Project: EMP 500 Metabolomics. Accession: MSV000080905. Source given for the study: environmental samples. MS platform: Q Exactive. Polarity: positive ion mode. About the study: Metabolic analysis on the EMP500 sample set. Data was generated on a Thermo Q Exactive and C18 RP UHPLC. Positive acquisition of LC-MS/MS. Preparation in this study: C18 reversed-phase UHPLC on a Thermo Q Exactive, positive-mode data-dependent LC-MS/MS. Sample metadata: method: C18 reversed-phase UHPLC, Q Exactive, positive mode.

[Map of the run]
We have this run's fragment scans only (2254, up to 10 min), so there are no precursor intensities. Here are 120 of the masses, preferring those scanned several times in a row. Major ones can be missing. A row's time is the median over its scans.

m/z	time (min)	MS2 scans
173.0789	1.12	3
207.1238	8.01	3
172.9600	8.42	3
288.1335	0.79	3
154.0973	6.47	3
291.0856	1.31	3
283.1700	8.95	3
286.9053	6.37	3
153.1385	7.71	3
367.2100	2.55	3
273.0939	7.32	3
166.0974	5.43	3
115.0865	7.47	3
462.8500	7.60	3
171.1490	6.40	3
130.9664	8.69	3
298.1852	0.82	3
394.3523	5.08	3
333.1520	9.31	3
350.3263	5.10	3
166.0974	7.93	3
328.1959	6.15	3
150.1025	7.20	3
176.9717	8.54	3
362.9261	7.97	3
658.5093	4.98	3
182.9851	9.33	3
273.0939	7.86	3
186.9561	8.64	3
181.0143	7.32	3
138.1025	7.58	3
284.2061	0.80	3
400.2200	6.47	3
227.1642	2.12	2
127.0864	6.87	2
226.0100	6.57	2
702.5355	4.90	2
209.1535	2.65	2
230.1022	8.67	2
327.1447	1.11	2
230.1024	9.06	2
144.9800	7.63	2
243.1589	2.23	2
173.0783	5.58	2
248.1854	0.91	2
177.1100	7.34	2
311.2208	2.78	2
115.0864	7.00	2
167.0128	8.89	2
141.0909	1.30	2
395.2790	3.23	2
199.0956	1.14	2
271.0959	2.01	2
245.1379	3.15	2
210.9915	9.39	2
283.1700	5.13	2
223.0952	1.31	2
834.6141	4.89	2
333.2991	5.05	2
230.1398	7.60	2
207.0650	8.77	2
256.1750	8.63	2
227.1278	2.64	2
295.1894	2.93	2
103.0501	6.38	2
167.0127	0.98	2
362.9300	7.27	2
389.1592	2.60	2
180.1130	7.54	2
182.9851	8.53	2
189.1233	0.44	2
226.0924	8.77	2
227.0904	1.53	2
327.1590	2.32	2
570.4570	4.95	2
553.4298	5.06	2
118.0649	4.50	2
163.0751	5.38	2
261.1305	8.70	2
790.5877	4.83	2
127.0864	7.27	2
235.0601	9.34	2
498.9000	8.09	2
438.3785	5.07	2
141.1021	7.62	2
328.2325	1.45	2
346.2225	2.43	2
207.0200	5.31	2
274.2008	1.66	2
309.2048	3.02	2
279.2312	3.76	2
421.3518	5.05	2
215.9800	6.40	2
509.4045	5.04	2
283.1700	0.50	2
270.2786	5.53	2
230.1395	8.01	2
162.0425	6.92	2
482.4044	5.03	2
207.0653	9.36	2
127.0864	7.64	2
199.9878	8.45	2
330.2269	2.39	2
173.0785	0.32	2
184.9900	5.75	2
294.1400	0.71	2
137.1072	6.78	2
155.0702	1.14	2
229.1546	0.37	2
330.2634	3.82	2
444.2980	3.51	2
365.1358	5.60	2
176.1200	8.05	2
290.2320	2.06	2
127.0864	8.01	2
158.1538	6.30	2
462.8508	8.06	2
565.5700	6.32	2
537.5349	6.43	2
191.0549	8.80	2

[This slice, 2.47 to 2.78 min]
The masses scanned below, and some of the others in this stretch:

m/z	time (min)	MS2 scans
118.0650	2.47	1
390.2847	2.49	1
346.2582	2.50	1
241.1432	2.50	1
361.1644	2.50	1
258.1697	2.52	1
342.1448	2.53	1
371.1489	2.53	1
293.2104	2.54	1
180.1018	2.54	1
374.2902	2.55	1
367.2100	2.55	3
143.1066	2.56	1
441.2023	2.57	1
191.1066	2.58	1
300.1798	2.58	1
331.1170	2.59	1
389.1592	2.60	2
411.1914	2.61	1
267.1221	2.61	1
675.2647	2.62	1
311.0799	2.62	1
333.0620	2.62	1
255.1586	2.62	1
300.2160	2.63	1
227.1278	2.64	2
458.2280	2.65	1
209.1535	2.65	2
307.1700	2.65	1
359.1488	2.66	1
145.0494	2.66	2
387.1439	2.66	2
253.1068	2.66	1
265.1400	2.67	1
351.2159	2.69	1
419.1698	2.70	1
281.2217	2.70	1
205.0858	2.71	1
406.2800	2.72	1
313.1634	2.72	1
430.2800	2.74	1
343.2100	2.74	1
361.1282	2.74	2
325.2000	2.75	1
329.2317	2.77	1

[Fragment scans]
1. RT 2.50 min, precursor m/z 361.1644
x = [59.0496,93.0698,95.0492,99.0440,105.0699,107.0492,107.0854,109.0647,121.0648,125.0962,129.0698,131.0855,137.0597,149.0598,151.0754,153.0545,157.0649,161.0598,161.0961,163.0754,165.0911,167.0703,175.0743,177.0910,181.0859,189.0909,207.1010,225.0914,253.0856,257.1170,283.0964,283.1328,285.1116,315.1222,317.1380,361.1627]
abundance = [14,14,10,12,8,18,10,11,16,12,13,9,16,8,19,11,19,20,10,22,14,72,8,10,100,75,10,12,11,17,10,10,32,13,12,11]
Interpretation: The ion is C20H25O6+. Confidence 1.00.
Peak assignments: m/z 361.1627 precursor; m/z 317.1380 C18H21O5+ (loss of C2H4O); m/z 315.1222 C18H19O5+ (loss of C2H6O); m/z 285.1116 C17H17O4+ (loss of C3H8O2); m/z 283.1328 C18H19O3+ (loss of C2H6O3); m/z 283.0964 C17H15O4+; m/z 257.1170 C16H17O3+ (loss of C4H8O3); m/z 225.0914 C15H13O2+ (loss of C5H12O4); m/z 207.1010 C12H15O3+ (loss of C8H10O3); m/z 189.0909 C12H13O2+ (loss of C8H12O4); m/z 181.0859 C10H13O3+ (loss of C10H12O3); m/z 177.0910 C11H13O2+ (loss of C9H12O4); m/z 167.0703 C9H11O3+ (loss of C11H14O3); m/z 165.0911 C10H13O2+ (loss of C10H12O4); m/z 163.0754 C10H11O2+ (loss of C10H14O4); m/z 161.0961 C11H13O+; m/z 161.0598 C10H9O2+; m/z 157.0649 C11H9O+; m/z 153.0545 C8H9O3+; m/z 151.0754 C9H11O2+; m/z 149.0598 C9H9O2+; m/z 137.0597 C8H9O2+; m/z 131.0855 C10H11+; m/z 129.0698 C10H9+; m/z 125.0962 C8H13O+; m/z 121.0648 C8H9O+; m/z 109.0647 C7H9O+; m/z 107.0854 C8H11+; m/z 107.0492 C7H7O+; m/z 105.0699 C8H9+; m/z 99.0440 C5H7O2+; m/z 95.0492 C6H7O+; m/z 93.0698 C7H9+; m/z 59.0496 C3H7O+

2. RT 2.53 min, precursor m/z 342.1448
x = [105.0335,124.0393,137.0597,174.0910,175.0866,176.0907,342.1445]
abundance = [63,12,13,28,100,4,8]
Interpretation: Ion formula probably C18H20N3O4+. Confidence 0.66.
Peak assignments: m/z 342.1445 precursor; m/z 175.0866 C10H11N2O+ (loss of C8H9NO3); m/z 174.0910 C11H12NO+ (loss of C7H8N2O3); m/z 137.0597 C8H9O2+; m/z 124.0393 C6H6NO2+; m/z 105.0335 C7H5O+

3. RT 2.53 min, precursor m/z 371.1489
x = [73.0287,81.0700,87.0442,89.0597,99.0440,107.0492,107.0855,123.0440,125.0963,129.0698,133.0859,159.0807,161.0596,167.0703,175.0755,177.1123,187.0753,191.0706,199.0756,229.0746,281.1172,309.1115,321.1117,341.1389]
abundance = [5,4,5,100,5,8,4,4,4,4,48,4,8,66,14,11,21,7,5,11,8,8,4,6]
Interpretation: The ion is C21H23O6+. Confidence 0.93.
Peak assignments: m/z 341.1389 C20H21O5+ (loss of CH2O); m/z 321.1117 C20H17O4+; m/z 309.1115 C19H17O4+ (loss of C2H6O2); m/z 281.1172 C18H17O3+ (loss of C3H6O3); m/z 199.0756 C13H11O2+ (loss of C8H12O4); m/z 191.0706 C11H11O3+ (loss of C10H12O3); m/z 187.0753 C12H11O2+ (loss of C9H12O4); m/z 175.0755 C11H11O2+ (loss of C10H12O4); m/z 167.0703 C9H11O3+; m/z 161.0596 C10H9O2+; m/z 159.0807 C11H11O+; m/z 129.0698 C10H9+; m/z 125.0963 C8H13O+; m/z 123.0440 C7H7O2+; m/z 107.0855 C8H11+; m/z 107.0492 C7H7O+; m/z 99.0440 C5H7O2+; m/z 87.0442 C4H7O2+; m/z 81.0700 C6H9+; m/z 73.0287 C3H5O2+

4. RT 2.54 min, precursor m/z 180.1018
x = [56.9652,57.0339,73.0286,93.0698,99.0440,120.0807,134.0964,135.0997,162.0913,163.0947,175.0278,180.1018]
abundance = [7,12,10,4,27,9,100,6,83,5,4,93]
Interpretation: Ion C10H14NO2+, likely [M+H]+ of C10H13NO2; structure open. Confidence 0.85.
Peak assignments: m/z 180.1018 precursor; m/z 162.0913 C10H12NO+ (loss of H2O); m/z 134.0964 C9H12N+ (loss of CH2O2); m/z 120.0807 C8H10N+ (loss of C2H4O2); m/z 99.0440 C5H7O2+ (loss of C5H7N); m/z 93.0698 C7H9+ (loss of C3H5NO2); m/z 73.0286 C3H5O2+ (loss of C7H9N); m/z 57.0339 C3H5O+ (loss of C7H9NO)

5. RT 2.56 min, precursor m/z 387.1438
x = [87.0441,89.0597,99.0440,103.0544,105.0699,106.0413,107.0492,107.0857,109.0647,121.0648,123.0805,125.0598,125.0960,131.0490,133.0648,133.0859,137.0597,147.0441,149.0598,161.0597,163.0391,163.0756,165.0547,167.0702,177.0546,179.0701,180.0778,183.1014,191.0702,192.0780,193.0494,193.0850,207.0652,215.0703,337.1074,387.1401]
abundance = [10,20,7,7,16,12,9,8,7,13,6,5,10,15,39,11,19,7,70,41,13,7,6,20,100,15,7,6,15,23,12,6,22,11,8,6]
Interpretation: The ion is C21H23O7+. Confidence 1.00.
Peak assignments: m/z 387.1401 precursor; m/z 337.1074 C20H17O5+; m/z 215.0703 C13H11O3+ (loss of C8H12O4); m/z 207.0652 C11H11O4+ (loss of C10H12O3); m/z 193.0850 C11H13O3+ (loss of C10H10O4); m/z 193.0494 C10H9O4+ (loss of C11H14O3); m/z 192.0780 C11H12O3+•; m/z 191.0702 C11H11O3+ (loss of C10H12O4); m/z 183.1014 C10H15O3+; m/z 179.0701 C10H11O3+; m/z 177.0546 C10H9O3+; m/z 167.0702 C9H11O3+; m/z 165.0547 C9H9O3+; m/z 163.0756 C10H11O2+; m/z 163.0391 C9H7O3+; m/z 161.0597 C10H9O2+; m/z 149.0598 C9H9O2+; m/z 147.0441 C9H7O2+; m/z 137.0597 C8H9O2+; m/z 133.0859 C6H13O3+; m/z 133.0648 C9H9O+; m/z 131.0490 C9H7O+; m/z 125.0960 C8H13O+; m/z 125.0598 C7H9O2+; m/z 123.0805 C8H11O+; m/z 121.0648 C8H9O+; m/z 109.0647 C7H9O+; m/z 107.0857 C8H11+; m/z 107.0492 C7H7O+; m/z 106.0413 C7H6O+•; m/z 105.0699 C8H9+; m/z 103.0544 C8H7+; m/z 99.0440 C5H7O2+; m/z 89.0597 C4H9O2+; m/z 87.0441 C4H7O2+

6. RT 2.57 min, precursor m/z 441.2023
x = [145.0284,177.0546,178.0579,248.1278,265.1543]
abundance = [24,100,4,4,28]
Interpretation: C24H28N2O6, seen as [M+H]+. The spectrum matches Diferuloyl putrescine, COc1cc(C=CC(=O)NCCCCNC(=O)C=Cc2ccc(O)c(OC)c2)ccc1O (MSI level 2). A positional isomer or stereoisomer could give the same spectrum. (Benzenoids / Phenols).
Peak assignments: m/z 265.1543 C14H21N2O3+ from *NCCCCNC(=O)C=Cc1ccc(O)c(OC)c1; m/z 248.1278 C14H18NO3+ from *CCCCNC(=O)C=Cc1ccc(O)c(OC)c1; m/z 177.0546 C10H9O3+ feruloyl acylium; m/z 145.0284 C9H5O2+

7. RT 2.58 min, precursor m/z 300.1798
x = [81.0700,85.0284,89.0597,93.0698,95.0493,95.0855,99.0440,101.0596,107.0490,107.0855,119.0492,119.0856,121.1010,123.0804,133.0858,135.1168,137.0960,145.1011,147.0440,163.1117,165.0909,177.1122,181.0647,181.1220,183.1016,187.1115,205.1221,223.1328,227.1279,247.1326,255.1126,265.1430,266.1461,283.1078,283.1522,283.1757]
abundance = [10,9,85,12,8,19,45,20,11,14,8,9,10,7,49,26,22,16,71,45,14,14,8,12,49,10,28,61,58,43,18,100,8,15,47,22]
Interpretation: Ion formula probably C15H26NO5+. Confidence 0.81.
Peak assignments: m/z 265.1430 C15H21O4+ (loss of H2O + NH3); m/z 247.1326 C15H19O3+ (loss of 2 H2O + NH3); m/z 227.1279 C12H19O4+ (loss of C3H7NO); m/z 223.1328 C13H19O3+ (loss of C2H7NO2); m/z 205.1221 C13H17O2+; m/z 187.1115 C13H15O+; m/z 183.1016 C10H15O3+ (loss of C5H11NO2); m/z 181.1220 C11H17O2+ (loss of C4H9NO3); m/z 177.1122 C8H17O4+ (loss of C7H9NO); m/z 165.0909 C10H13O2+ (loss of C5H13NO3); m/z 163.1117 C11H15O+ (loss of C4H11NO4); m/z 147.0440 C9H7O2+; m/z 145.1011 C11H13+; m/z 137.0960 C9H13O+ (loss of C6H13NO4); m/z 135.1168 C10H15+ (loss of C5H11NO5); m/z 133.0858 C6H13O3+ (loss of C9H13NO2); m/z 123.0804 C8H11O+ (loss of C7H15NO4); m/z 121.1010 C9H13+ (loss of C6H13NO5); m/z 119.0856 C9H11+ (loss of C6H15NO5); m/z 119.0492 C8H7O+; m/z 107.0855 C8H11+ (loss of C7H15NO5); m/z 107.0490 C7H7O+ (loss of C8H19NO4); m/z 101.0596 C5H9O2+ (loss of C10H17NO3); m/z 99.0440 C5H7O2+; m/z 95.0855 C7H11+; m/z 95.0493 C6H7O+; m/z 93.0698 C7H9+; m/z 89.0597 C4H9O2+; m/z 85.0284 C4H5O2+; m/z 81.0700 C6H9+

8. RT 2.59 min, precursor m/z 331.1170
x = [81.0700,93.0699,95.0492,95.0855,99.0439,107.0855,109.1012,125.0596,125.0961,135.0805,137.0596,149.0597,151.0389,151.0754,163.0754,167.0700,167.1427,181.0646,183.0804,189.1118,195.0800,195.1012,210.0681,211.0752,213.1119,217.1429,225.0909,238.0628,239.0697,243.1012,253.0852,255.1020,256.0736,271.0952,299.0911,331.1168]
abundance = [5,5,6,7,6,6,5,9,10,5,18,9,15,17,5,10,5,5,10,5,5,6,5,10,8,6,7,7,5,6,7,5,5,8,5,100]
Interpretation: Ion formula probably C18H19O6+. Confidence 0.59.
Peak assignments: m/z 331.1168 precursor; m/z 299.0911 C17H15O5+ (loss of CH4O); m/z 271.0952 C16H15O4+ (loss of C2H4O2); m/z 256.0736 C15H12O4+•; m/z 255.1020 C16H15O3+ (loss of C2H4O3); m/z 253.0852 C16H13O3+ (loss of C2H6O3); m/z 243.1012 C15H15O3+ (loss of C3H4O3); m/z 239.0697 C15H11O3+ (loss of C3H8O3); m/z 238.0628 C15H10O3+•; m/z 225.0909 C15H13O2+ (loss of C3H6O4); m/z 211.0752 C14H11O2+ (loss of C4H8O4); m/z 210.0681 C14H10O2+•; m/z 195.1012 C11H15O3+ (loss of C7H4O3); m/z 195.0800 C14H11O+ (loss of C4H8O5); m/z 183.0804 C13H11O+ (loss of C5H8O5); m/z 181.0646 C13H9O+ (loss of C5H10O5); m/z 167.0700 C9H11O3+ (loss of C9H8O3); m/z 163.0754 C10H11O2+ (loss of C8H8O4); m/z 151.0754 C9H11O2+ (loss of C9H8O4); m/z 151.0389 C8H7O3+ (loss of C10H12O3); m/z 149.0597 C9H9O2+ (loss of C9H10O4); m/z 137.0596 C8H9O2+ (loss of C10H10O4); m/z 135.0805 C9H11O+ (loss of C9H8O5); m/z 125.0961 C8H13O+; m/z 125.0596 C7H9O2+; m/z 109.1012 C8H13+; m/z 107.0855 C8H11+; m/z 99.0439 C5H7O2+; m/z 95.0855 C7H11+; m/z 95.0492 C6H7O+; m/z 93.0699 C7H9+; m/z 81.0700 C6H9+

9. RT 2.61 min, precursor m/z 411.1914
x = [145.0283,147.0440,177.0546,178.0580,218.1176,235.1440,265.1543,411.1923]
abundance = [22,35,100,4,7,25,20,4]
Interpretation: Likely COc1cc(C=CC(=O)NCCCCNC(=O)C=Cc2ccc(O)cc2)ccc1O (C23H26N2O5, [M+H]+). Confidence 0.71. Likely class: Cinnamic acids and derivatives.
Peak assignments: m/z 411.1923 precursor; m/z 265.1543 C14H21N2O3+ (loss of C9H6O2); m/z 235.1440 C13H19N2O2+ from *NCCCCNC(=O)C=Cc1ccc(O)cc1; m/z 218.1176 C13H16NO2+ from *CCCCNC(=O)C=Cc1ccc(O)cc1; m/z 177.0546 C10H9O3+ feruloyl acylium; m/z 147.0440 C9H7O2+ coumaroyl acylium; m/z 145.0283 C9H5O2+
Candidates for C23H26N2O5 [M+H]+, with the chance of each: COc1cc(C=CC(=O)NCCCCNC(=O)C=Cc2ccc(O)cc2)ccc1O (71%); Coumaroyl feruloylputrescine, COc1cc(C=CC(=O)N(CCCCN)C(=O)C=Cc2ccc(O)cc2)ccc1O (4%); other (25%)

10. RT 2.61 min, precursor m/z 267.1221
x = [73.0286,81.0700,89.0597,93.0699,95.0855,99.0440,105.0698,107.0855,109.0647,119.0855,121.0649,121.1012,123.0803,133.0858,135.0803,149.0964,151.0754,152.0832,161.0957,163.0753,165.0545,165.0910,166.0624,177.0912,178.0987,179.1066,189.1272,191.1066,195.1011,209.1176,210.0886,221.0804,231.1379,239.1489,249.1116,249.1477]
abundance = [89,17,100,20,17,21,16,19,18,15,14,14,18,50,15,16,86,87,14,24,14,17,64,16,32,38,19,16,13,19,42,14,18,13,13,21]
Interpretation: Ion formula probably C14H19O5+. Confidence 0.63.
Peak assignments: m/z 249.1116 C14H17O4+ (loss of H2O); m/z 221.0804 C12H13O4+ (loss of C2H6O); m/z 210.0886 C11H14O4+•; m/z 209.1176 C12H17O3+ (loss of C2H2O2); m/z 195.1011 C11H15O3+ (loss of C3H4O2); m/z 191.1066 C12H15O2+ (loss of C2H4O3); m/z 189.1272 C13H17O+ (loss of CH2O4); m/z 179.1066 C11H15O2+ (loss of C3H4O3); m/z 178.0987 C11H14O2+•; m/z 177.0912 C11H13O2+ (loss of C3H6O3); m/z 166.0624 C9H10O3+•; m/z 165.0910 C10H13O2+ (loss of C4H6O3); m/z 165.0545 C9H9O3+ (loss of C5H10O2); m/z 163.0753 C10H11O2+ (loss of C4H8O3); m/z 161.0957 C11H13O+ (loss of C3H6O4); m/z 152.0832 C9H12O2+•; m/z 151.0754 C9H11O2+ (loss of C5H8O3); m/z 149.0964 C10H13O+ (loss of C4H6O4); m/z 135.0803 C9H11O+ (loss of C5H8O4); m/z 133.0858 C6H13O3+ (loss of C8H6O2); m/z 123.0803 C8H11O+ (loss of C6H8O4); m/z 121.1012 C9H13+ (loss of C5H6O5); m/z 121.0649 C8H9O+ (loss of C6H10O4); m/z 119.0855 C9H11+ (loss of C5H8O5); m/z 109.0647 C7H9O+ (loss of C7H10O4); m/z 107.0855 C8H11+ (loss of C6H8O5); m/z 105.0698 C8H9+ (loss of C6H10O5); m/z 99.0440 C5H7O2+ (loss of C9H12O3); m/z 95.0855 C7H11+ (loss of C7H8O5); m/z 93.0699 C7H9+ (loss of C7H10O5); m/z 89.0597 C4H9O2+ (loss of C10H10O3); m/z 81.0700 C6H9+ (loss of C8H10O5); m/z 73.0286 C3H5O2+ (loss of C11H14O3)

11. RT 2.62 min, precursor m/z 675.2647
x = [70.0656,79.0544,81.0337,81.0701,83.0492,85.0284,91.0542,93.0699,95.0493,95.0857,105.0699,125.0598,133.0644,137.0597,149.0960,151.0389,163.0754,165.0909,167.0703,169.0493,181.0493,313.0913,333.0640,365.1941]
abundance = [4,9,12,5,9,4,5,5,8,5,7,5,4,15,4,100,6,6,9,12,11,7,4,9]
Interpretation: Tentatively COc1cc(CC(CO)C(CO)Cc2ccc(OC3OC(COC(=O)c4ccc(O)c(OC)c4)C(O)C(O)C3O)c(OC)c2)ccc1O or a related isomer (C34H42O14, [M+H]+). Confidence 0.52.
Peak assignments: m/z 365.1941 C20H29O6+; m/z 313.0913 C14H17O8+; m/z 181.0493 C9H9O4+; m/z 169.0493 C8H9O4+; m/z 167.0703 C9H11O3+; m/z 165.0909 C10H13O2+; m/z 163.0754 C10H11O2+; m/z 151.0389 C8H7O3+; m/z 149.0960 C10H13O+; m/z 137.0597 C8H9O2+; m/z 133.0644 C9H9O+; m/z 125.0598 C7H9O2+; m/z 105.0699 C8H9+; m/z 95.0857 C7H11+; m/z 95.0493 C6H7O+; m/z 93.0699 C7H9+; m/z 91.0542 C7H7+; m/z 85.0284 C4H5O2+; m/z 83.0492 C5H7O+; m/z 81.0701 C6H9+; m/z 81.0337 C5H5O+; m/z 79.0544 C6H7+
Candidates for C34H42O14 [M+H]+, with the chance of each: COc1cc(CC(CO)C(CO)Cc2ccc(OC3OC(COC(=O)c4ccc(O)c(OC)c4)C(O)C(O)C3O)c(OC)c2)ccc1O (41%); other (59%)

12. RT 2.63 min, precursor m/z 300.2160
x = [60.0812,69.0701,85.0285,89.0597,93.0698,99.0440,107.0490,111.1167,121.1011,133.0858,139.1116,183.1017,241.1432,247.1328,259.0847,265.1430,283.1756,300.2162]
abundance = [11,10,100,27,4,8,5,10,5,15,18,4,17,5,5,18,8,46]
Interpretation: Lipid: CAR 9:1 (C16H29NO4, [M+H]+).
Peak assignments: m/z 300.2162 precursor; m/z 241.1432 C13H21O4+ (loss of C3H9N); m/z 183.1017 C10H15O3+ (loss of C6H15NO); m/z 139.1116 C9H15O+ (loss of C7H15NO3); m/z 121.1011 C9H13+ (loss of C7H17NO4); m/z 111.1167 C8H15+ (loss of C8H15NO4); m/z 107.0490 C7H7O+; m/z 99.0440 C5H7O2+; m/z 93.0698 C7H9+; m/z 85.0285 C4H5O2+; m/z 69.0701 C5H9+; m/z 60.0812 C3H10N+

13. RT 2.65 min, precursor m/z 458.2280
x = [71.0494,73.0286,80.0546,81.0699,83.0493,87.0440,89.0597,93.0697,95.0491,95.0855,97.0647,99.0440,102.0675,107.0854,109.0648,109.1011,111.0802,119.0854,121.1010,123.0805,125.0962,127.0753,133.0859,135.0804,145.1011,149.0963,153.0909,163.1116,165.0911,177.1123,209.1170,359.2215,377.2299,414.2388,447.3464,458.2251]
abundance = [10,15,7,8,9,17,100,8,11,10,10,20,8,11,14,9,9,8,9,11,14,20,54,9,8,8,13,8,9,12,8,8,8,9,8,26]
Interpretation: Formula candidates: C24H32N3O6+ 0.63. The first would be C24H31N3O6 as [M+H]+. Assuming C24H32N3O6+: fragment formulas: 414.2388 C23H32N3O4+, 359.2215 C22H31O4+, 209.1170 C12H17O3+, 165.0911 C10H13O2+, 163.1116 C11H15O+, 153.0909 C9H13O2+, 149.0963 C10H13O+, 145.1011 C11H13+, 135.0804 C9H11O+, 127.0753 C7H11O2+, 125.0962 C8H13O+, 123.0805 C8H11O+, 121.1010 C9H13+, 119.0854 C9H11+, 111.0802 C7H11O+, 109.1011 C8H13+, 109.0648 C7H9O+, 107.0854 C8H11+, 99.0440 C5H7O2+, 97.0647 C6H9O+, 95.0855 C7H11+, 95.0491 C6H7O+, 93.0697 C7H9+, 87.0440 C4H7O2+, 83.0493 C5H7O+, 81.0699 C6H9+, 73.0286 C3H5O2+, 71.0494 C4H7O+.

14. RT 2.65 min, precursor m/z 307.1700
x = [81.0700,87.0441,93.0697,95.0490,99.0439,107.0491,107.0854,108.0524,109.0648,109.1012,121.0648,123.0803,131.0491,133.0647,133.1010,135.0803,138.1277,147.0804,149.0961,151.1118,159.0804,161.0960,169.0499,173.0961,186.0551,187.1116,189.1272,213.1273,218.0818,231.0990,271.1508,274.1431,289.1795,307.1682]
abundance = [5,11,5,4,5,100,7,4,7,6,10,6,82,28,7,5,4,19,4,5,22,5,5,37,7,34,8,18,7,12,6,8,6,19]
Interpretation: The ion is C21H23O2+. Confidence 0.98.
Peak assignments: m/z 307.1682 precursor; m/z 213.1273 C15H17O+ (loss of C6H6O); m/z 189.1272 C13H17O+ (loss of C8H6O); m/z 187.1116 C13H15O+ (loss of C8H8O); m/z 173.0961 C12H13O+ (loss of C9H10O); m/z 161.0960 C11H13O+ (loss of C10H10O); m/z 159.0804 C11H11O+ (loss of C10H12O); m/z 151.1118 C10H15O+ (loss of C11H8O); m/z 149.0961 C10H13O+ (loss of C11H10O); m/z 147.0804 C10H11O+ (loss of C11H12O); m/z 135.0803 C9H11O+ (loss of C12H12O); m/z 133.1010 C10H13+ (loss of C11H10O2); m/z 133.0647 C9H9O+ (loss of C12H14O); m/z 131.0491 C9H7O+ (loss of C12H16O); m/z 123.0803 C8H11O+ (loss of C13H12O); m/z 121.0648 C8H9O+ (loss of C13H14O); m/z 109.1012 C8H13+ (loss of C13H10O2); m/z 109.0648 C7H9O+ (loss of C14H14O); m/z 107.0854 C8H11+; m/z 107.0491 C7H7O+; m/z 99.0439 C5H7O2+; m/z 95.0490 C6H7O+; m/z 93.0697 C7H9+; m/z 87.0441 C4H7O2+; m/z 81.0700 C6H9+

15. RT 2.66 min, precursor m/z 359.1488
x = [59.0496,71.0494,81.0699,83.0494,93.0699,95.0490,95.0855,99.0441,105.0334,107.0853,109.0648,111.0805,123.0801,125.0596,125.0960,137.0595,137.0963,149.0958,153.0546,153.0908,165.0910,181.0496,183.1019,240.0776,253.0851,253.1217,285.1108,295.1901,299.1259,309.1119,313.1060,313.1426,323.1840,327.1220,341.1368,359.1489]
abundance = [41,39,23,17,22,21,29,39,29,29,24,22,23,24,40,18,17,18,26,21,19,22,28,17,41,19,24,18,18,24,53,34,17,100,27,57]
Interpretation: Ion C20H23O6+, likely [M+H]+ of C20H22O6; structure open. Confidence 0.84.
Peak assignments: m/z 359.1489 precursor; m/z 341.1368 C20H21O5+ (loss of H2O); m/z 327.1220 C19H19O5+ (loss of CH4O); m/z 313.1426 C19H21O4+ (loss of CH2O2); m/z 313.1060 C18H17O5+ (loss of C2H6O); m/z 309.1119 C19H17O4+; m/z 285.1108 C17H17O4+ (loss of C3H6O2); m/z 253.1217 C17H17O2+ (loss of C3H6O4); m/z 253.0851 C16H13O3+ (loss of C4H10O3); m/z 240.0776 C15H12O3+•; m/z 183.1019 C10H15O3+ (loss of C10H8O3); m/z 181.0496 C9H9O4+ (loss of C11H14O2); m/z 165.0910 C10H13O2+ (loss of C10H10O4); m/z 153.0908 C9H13O2+; m/z 153.0546 C8H9O3+; m/z 149.0958 C10H13O+; m/z 137.0963 C9H13O+; m/z 137.0595 C8H9O2+; m/z 125.0960 C8H13O+; m/z 125.0596 C7H9O2+; m/z 123.0801 C8H11O+; m/z 111.0805 C7H11O+; m/z 109.0648 C7H9O+; m/z 107.0853 C8H11+; m/z 105.0334 C7H5O+; m/z 99.0441 C5H7O2+; m/z 95.0855 C7H11+; m/z 95.0490 C6H7O+; m/z 93.0699 C7H9+; m/z 83.0494 C5H7O+; m/z 81.0699 C6H9+; m/z 71.0494 C4H7O+; m/z 59.0496 C3H7O+
Candidates for C20H22O6 [M+H]+, with the chance of each: COc1cc(-c2cc3cc(CCCO)cc(OC)c3o2)cc(OC)c1O (35%); COc1cc(-c2oc3c(OC)cc(CCCO)cc3c2CO)ccc1O (4%); other (61%)

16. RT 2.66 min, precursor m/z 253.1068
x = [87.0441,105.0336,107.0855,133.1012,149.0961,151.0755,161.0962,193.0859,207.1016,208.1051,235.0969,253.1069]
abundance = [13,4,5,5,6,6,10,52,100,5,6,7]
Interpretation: Ion C13H17O5+, likely [M+H]+ of C13H16O5; structure open. Confidence 0.77.
Peak assignments: m/z 253.1069 precursor; m/z 235.0969 C13H15O4+ (loss of H2O); m/z 207.1016 C12H15O3+ (loss of CH2O2); m/z 193.0859 C11H13O3+ (loss of C2H4O2); m/z 161.0962 C11H13O+ (loss of C2H4O4); m/z 151.0755 C9H11O2+ (loss of C4H6O3); m/z 149.0961 C10H13O+ (loss of C3H4O4); m/z 133.1012 C10H13+ (loss of C3H4O5); m/z 107.0855 C8H11+ (loss of C5H6O5); m/z 105.0336 C7H5O+ (loss of C6H12O4); m/z 87.0441 C4H7O2+ (loss of C9H10O3)

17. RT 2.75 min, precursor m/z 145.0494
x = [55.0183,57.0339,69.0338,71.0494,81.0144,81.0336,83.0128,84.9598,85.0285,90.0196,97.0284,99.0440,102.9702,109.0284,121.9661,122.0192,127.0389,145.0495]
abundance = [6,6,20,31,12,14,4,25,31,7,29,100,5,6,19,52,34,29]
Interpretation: The ion is C6H9O4+. Confidence 1.00.
Peak assignments: m/z 145.0495 precursor; m/z 127.0389 C6H7O3+ (loss of H2O); m/z 109.0284 C6H5O2+ (loss of 2 H2O); m/z 99.0440 C5H7O2+ (loss of CH2O2); m/z 97.0284 C5H5O2+ (loss of CH4O2); m/z 85.0285 C4H5O2+ (loss of C2H4O2); m/z 83.0128 C4H3O2+ (loss of C2H6O2); m/z 81.0336 C5H5O+ (loss of CH2O2 + H2O); m/z 71.0494 C4H7O+ (loss of C2H2O3); m/z 69.0338 C4H5O+ (loss of C2H4O3); m/z 57.0339 C3H5O+ (loss of C3H4O3); m/z 55.0183 C3H3O+ (loss of C3H6O3)

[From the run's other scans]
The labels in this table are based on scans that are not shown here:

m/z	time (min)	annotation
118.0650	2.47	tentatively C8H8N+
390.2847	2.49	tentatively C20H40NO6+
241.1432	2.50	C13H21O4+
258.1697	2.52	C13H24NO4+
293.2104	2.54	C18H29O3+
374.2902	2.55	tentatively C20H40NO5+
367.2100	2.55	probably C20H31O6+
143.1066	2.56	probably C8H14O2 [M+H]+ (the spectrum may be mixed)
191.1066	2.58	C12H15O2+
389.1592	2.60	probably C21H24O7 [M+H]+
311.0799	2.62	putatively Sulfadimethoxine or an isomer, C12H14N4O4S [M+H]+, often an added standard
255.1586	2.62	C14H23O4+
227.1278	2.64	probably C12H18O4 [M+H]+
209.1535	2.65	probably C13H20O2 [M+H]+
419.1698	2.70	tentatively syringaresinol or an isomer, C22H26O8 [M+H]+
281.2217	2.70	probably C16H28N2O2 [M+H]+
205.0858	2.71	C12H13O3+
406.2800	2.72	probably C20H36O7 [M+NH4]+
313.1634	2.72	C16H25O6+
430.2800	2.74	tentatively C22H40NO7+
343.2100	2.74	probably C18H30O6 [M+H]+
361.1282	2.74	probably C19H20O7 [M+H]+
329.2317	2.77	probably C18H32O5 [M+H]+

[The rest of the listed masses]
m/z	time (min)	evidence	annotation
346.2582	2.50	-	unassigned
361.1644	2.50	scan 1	C20H25O6+
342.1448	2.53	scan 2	tentatively C18H20N3O4+
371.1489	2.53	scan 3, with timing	probably [M+H-H2O]+ of the molecule that gives 389.1592 (C21H24O7)
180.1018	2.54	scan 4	probably C10H13NO2 [M+H]+
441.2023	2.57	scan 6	putatively Diferuloyl putrescine, C24H28N2O6 [M+H]+
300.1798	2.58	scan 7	tentatively C15H26NO5+
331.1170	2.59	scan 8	tentatively C18H19O6+
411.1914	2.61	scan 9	likely COc1cc(C=CC(=O)NCCCCNC(=O)C=Cc2ccc(O)cc2)ccc1O, C23H26N2O5 [M+H]+
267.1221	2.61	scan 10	tentatively C14H19O5+
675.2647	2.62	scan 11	tentatively COc1cc(CC(CO)C(CO)Cc2ccc(OC3OC(COC(=O)c4ccc(O)c(OC)c4)C(O)C(O)C3O)c(OC)c2)ccc1O or an isomer, C34H42O14 [M+H]+
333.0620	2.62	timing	probably [M+Na]+ of the molecule that gives 311.0799 (putatively Sulfadimethoxine or an isomer), often an added standard
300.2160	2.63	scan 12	CAR 9:1, C16H29NO4 [M+H]+
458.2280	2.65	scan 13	unassigned
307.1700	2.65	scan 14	C21H23O2+
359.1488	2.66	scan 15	probably C20H22O6 [M+H]+
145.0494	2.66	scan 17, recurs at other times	C6H9O4+ (perhaps background, or a peak's tail)
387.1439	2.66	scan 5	C21H23O7+
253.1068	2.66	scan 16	probably C13H16O5 [M+H]+
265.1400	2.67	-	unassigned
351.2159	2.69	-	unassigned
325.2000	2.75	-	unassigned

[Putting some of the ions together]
- At 2.60 min, 2 masses probably come from one molecule, C21H24O7: 389.1592 [M+H]+ and 371.1489 [M+H-H2O]+.
- At 2.62 min, 2 masses probably come from one molecule, putatively Sulfadimethoxine or an isomer (C12H14N4O4S), often an added standard: 311.0799 [M+H]+ and 333.0620 [M+Na]+.